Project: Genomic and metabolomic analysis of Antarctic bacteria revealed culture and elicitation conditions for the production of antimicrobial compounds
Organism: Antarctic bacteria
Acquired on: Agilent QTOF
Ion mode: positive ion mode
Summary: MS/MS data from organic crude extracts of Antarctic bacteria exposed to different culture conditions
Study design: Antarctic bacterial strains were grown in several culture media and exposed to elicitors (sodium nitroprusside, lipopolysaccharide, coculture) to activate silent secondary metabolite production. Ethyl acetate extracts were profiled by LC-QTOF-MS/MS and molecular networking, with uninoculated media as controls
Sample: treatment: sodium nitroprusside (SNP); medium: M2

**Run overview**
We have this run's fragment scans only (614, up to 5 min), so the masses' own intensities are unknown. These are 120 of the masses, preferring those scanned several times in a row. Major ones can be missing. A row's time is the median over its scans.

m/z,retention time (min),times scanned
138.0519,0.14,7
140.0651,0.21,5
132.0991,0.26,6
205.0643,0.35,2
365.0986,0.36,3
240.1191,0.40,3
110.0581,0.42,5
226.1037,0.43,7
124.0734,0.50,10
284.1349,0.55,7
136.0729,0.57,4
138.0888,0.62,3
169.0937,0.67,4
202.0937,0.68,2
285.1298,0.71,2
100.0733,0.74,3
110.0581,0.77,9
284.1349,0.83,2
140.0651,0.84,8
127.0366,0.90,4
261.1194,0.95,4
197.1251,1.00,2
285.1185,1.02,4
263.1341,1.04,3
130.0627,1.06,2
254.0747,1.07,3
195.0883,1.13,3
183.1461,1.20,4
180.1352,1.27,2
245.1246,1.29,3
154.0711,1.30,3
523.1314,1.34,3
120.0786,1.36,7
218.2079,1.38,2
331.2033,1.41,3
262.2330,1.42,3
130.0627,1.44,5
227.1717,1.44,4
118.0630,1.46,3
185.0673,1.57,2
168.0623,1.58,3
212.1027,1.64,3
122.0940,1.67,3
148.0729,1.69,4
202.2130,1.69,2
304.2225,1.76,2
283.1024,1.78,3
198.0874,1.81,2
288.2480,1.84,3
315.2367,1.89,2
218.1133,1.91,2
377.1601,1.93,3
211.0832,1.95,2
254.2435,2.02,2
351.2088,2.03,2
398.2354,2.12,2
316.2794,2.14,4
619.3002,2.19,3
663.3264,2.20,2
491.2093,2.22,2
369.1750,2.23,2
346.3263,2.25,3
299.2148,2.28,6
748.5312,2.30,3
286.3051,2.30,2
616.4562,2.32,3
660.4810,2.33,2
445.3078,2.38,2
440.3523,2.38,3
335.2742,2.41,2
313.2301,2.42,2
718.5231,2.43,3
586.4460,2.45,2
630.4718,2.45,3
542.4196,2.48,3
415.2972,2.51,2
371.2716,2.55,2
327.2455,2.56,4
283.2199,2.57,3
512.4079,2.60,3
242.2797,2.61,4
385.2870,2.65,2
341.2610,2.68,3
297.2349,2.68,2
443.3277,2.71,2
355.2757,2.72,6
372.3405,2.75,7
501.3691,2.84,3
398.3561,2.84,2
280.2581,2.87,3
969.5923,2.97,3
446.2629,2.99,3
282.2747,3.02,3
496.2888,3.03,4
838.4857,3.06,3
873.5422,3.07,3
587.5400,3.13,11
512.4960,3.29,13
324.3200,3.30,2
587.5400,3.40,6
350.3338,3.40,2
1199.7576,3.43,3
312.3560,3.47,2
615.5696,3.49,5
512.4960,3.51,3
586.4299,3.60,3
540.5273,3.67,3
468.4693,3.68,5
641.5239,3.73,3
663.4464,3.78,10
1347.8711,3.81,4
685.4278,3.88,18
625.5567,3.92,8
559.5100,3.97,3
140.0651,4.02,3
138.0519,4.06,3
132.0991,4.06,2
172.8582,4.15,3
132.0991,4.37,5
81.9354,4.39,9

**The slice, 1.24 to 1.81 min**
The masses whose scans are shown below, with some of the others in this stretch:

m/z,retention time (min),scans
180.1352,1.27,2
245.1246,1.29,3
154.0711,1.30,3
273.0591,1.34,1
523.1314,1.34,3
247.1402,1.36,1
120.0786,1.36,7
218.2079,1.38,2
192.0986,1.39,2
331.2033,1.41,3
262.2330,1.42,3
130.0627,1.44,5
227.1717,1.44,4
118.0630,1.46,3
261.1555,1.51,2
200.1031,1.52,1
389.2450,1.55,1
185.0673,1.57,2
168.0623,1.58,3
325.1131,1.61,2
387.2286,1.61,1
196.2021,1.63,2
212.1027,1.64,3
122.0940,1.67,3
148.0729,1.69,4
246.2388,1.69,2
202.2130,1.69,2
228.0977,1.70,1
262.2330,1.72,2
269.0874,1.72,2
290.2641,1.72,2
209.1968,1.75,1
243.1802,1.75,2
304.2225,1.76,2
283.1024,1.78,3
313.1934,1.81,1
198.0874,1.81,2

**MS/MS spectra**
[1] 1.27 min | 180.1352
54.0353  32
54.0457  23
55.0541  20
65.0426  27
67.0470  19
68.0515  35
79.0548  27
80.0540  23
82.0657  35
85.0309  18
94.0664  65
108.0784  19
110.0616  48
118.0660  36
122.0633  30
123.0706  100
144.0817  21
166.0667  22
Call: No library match. No formula scored well. Fragments with one fitting formula: 55.0541 C4H7+.

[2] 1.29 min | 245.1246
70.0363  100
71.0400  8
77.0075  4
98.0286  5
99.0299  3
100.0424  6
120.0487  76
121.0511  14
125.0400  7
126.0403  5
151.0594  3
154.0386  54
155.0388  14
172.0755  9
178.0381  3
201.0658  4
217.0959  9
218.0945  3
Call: Ion formula probably C12H18N2NaO2+. This ion alone may not settle the call. Much of the strong signal is not assigned to this ion.

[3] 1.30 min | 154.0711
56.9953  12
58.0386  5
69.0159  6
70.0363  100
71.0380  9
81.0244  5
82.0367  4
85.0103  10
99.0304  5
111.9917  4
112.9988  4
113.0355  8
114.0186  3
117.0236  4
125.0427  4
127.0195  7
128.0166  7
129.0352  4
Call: Ion formula probably C5H8N5O+. A better scan would help confirm this. Much of the strong signal is not assigned to this ion.

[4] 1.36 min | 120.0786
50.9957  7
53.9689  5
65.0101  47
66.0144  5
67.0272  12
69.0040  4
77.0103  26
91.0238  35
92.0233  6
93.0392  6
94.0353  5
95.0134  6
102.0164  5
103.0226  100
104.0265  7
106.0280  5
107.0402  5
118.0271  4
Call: Ion formula probably C6H11NNa+. This ion alone may not settle the call. Much of the strong signal is not assigned to this ion.

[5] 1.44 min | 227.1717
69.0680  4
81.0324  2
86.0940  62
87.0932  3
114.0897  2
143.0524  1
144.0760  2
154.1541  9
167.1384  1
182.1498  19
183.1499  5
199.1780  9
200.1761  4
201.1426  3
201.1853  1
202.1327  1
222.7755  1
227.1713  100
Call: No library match. No formula scored well. Losses from the precursor: CO to 199.1780, CH3NO to 182.1498. Fragments with one fitting formula: 69.0680 C5H9+.

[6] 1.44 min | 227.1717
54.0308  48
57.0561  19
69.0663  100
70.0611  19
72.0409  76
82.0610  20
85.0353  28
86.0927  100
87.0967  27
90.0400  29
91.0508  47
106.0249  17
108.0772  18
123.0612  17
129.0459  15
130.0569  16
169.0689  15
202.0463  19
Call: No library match. No formula scored well.

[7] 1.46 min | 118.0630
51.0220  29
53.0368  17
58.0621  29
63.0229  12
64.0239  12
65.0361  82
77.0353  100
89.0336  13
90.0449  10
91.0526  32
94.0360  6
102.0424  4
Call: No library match. No formula scored well. Losses from the precursor: HCN to 91.0526.

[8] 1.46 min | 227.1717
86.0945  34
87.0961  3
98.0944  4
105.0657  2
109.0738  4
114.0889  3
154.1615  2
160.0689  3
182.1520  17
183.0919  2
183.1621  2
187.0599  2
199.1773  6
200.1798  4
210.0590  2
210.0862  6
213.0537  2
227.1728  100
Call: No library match. No formula scored well. Losses from the precursor: CO to 199.1773, CH3NO to 182.1520.

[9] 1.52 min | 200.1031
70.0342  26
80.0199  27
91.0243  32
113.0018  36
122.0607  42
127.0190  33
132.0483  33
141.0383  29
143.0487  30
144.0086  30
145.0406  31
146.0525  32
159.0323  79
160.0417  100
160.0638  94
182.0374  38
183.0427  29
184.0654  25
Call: Composition C11H15NNaO+; not identified further. This ion alone may not settle the call. Much of the strong signal is not assigned to this ion.

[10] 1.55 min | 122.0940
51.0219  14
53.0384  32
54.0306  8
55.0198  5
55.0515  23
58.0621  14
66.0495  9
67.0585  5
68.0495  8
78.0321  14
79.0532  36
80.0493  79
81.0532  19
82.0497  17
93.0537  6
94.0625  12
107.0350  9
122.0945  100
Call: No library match. No formula scored well. Losses from the precursor: C2H4 to 94.0625, C5H8 to 54.0306. Fragments with one fitting formula: 93.0537 C3H9O3+.

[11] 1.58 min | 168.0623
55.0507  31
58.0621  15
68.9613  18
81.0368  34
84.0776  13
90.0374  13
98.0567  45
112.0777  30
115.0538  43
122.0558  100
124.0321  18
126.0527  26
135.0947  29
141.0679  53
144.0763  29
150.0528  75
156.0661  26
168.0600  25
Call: Ion formula probably C6H11NNaO3+. A better scan would help confirm this. Much of the strong signal is not assigned to this ion.

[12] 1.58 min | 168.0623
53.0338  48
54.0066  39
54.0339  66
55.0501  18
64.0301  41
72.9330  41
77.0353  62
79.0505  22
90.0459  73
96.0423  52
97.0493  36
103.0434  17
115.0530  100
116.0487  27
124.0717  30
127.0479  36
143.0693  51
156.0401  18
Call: Ion formula probably C6H11NNaO3+. A better scan would help confirm this. Much of the strong signal is not assigned to this ion.

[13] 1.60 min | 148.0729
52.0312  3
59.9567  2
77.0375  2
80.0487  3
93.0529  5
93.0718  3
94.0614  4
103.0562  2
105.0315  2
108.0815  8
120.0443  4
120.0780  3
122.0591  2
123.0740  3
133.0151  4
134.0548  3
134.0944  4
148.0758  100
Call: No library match. No formula scored well. Losses from the precursor: CO to 120.0780. Fragments with one fitting formula: 108.0815 C7H10N+, 93.0529 C3H9O3+.

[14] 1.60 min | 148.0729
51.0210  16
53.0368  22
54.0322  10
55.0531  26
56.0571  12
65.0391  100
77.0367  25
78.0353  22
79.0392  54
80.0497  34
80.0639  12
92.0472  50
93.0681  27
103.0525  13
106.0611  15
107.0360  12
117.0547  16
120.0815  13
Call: Composition C7H11NNaO+; not identified further. This ion alone may not settle the call. Estimated probability 0.96.
Peaks: m/z 106.0611 C5H9NNa+ | m/z 92.0472 C4H7NNa+ | m/z 80.0497 C5H6N+ | m/z 65.0391 C5H5+ | m/z 55.0531 C4H7+

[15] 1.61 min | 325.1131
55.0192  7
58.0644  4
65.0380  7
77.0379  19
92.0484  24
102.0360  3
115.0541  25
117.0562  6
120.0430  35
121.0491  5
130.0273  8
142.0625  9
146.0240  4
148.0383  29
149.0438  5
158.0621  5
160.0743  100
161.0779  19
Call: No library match. Ranked ion formulas (unconfirmed): C13H17N4O6+, score 0.33. Fragments with one fitting formula: 115.0541 C9H7+, 55.0192 C3H3O+.

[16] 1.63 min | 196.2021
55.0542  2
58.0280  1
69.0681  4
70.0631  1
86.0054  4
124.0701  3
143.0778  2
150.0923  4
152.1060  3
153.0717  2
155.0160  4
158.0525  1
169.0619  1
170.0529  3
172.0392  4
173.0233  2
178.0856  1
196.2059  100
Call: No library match. No formula scored well.

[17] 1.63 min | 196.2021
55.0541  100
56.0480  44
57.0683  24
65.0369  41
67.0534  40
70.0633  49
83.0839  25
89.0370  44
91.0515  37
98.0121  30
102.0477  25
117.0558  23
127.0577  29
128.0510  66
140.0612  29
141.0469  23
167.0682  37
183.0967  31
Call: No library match. No formula scored well.

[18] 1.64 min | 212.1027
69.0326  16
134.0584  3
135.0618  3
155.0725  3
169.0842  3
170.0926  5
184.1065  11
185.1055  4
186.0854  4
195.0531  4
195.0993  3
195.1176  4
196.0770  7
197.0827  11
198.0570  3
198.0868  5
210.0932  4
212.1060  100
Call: Ion formula probably C12H15NNaO+. This ion alone may not settle the call.

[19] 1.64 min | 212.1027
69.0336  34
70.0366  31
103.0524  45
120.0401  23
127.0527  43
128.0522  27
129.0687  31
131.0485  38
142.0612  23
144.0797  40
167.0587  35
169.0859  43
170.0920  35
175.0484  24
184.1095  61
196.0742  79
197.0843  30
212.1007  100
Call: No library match. No formula scored well. Losses from the precursor: CO to 184.1095, C2H2O to 170.0920.

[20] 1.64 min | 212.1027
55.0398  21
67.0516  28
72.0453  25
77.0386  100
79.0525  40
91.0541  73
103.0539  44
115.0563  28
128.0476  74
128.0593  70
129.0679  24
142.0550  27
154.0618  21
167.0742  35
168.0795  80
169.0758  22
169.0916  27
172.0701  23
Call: Ion formula probably C12H15NNaO+. This ion alone may not settle the call. Estimated probability 0.67.
Peaks: m/z 154.0618 C9H9NNa+ | m/z 103.0539 C8H7+ | m/z 91.0541 C7H7+ | m/z 77.0386 C6H5+ | m/z 72.0453 C3H6NO+

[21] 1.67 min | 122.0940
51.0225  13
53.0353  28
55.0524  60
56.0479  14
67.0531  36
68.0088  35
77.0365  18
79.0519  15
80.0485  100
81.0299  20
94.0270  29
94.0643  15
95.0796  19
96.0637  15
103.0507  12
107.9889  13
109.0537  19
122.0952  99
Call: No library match. No formula scored well. Losses from the precursor: C2H7N to 77.0365. Fragments with one fitting formula: 56.0479 C3H6N+.

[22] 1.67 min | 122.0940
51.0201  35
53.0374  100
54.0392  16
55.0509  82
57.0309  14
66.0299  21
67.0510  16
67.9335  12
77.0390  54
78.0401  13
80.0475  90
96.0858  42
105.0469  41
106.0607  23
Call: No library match. No formula scored well. Losses from the precursor: C3H6 to 80.0475.

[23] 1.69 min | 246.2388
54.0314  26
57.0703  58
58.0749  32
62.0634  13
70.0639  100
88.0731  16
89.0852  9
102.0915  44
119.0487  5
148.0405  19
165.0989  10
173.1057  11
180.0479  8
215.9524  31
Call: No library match. No formula scored well.

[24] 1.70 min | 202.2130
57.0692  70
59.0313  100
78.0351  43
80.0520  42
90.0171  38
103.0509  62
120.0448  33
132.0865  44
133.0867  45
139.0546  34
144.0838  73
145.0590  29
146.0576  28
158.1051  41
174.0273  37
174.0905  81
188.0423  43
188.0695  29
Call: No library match. No formula scored well.

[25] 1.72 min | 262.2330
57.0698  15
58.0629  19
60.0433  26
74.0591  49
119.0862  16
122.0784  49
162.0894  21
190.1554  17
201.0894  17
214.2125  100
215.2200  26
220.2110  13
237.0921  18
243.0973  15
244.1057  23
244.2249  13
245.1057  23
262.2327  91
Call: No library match. No formula scored well. Fragments with one fitting formula: 60.0433 C2H6NO+, 57.0698 C4H9+.

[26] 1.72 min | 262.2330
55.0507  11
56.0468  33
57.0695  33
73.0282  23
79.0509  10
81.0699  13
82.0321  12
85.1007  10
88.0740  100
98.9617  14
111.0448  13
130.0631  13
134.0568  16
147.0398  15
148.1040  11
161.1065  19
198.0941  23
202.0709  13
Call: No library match. No formula scored well. Fragments with one fitting formula: 85.1007 C6H13+, 57.0695 C4H9+.

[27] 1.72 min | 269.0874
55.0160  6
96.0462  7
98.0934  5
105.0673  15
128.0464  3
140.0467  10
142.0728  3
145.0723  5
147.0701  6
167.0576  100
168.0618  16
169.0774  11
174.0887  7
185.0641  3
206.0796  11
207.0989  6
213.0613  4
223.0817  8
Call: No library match. Ranked ion formulas (unconfirmed): C10H13N4O5+, score 0.29.

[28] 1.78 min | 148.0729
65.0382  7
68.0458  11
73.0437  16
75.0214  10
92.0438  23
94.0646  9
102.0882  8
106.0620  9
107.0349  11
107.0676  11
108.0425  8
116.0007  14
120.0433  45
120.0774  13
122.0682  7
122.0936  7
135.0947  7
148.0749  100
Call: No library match. No formula scored well. Losses from the precursor: CO to 120.0774, C2H2O to 106.0620.

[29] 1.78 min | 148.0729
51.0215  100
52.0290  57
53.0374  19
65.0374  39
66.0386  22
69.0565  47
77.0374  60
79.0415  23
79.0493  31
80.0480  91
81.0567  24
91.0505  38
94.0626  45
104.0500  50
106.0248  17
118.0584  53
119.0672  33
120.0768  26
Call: Likely formula C7H11NO ([M+Na]+, ion C7H11NNaO+). This ion alone may not settle the call. Estimated probability 0.82.
Peaks: m/z 120.0768 C6H11NNa+ | m/z 106.0248 C4H5NNaO+ | m/z 94.0626 C4H9NNa+

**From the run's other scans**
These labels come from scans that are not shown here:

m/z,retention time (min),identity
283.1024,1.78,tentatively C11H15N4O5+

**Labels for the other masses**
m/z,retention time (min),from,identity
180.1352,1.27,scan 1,unassigned
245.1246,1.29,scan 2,tentatively C12H18N2NaO2+ (the spectrum may be mixed)
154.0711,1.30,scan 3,tentatively C5H8N5O+ (the spectrum may be mixed)
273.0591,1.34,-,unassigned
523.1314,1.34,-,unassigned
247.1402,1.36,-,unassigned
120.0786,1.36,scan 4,tentatively C6H11NNa+ (the spectrum may be mixed)
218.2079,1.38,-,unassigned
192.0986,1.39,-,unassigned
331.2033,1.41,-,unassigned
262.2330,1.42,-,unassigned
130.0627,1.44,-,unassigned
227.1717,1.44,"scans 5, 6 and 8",unassigned
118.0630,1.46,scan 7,unassigned
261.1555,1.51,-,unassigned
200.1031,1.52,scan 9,probably C11H15NNaO+ (the spectrum may be mixed)
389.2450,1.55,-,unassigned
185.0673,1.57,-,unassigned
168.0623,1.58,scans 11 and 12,tentatively C6H11NNaO3+ (the spectrum may be mixed)
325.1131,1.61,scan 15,unassigned
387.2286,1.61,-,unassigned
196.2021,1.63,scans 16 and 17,unassigned
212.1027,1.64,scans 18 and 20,tentatively C12H15NNaO+
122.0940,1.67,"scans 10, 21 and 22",unassigned
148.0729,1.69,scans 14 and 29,probably C7H11NO [M+Na]+
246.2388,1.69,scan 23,unassigned
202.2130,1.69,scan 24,unassigned
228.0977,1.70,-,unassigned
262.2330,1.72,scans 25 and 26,unassigned
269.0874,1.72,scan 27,unassigned
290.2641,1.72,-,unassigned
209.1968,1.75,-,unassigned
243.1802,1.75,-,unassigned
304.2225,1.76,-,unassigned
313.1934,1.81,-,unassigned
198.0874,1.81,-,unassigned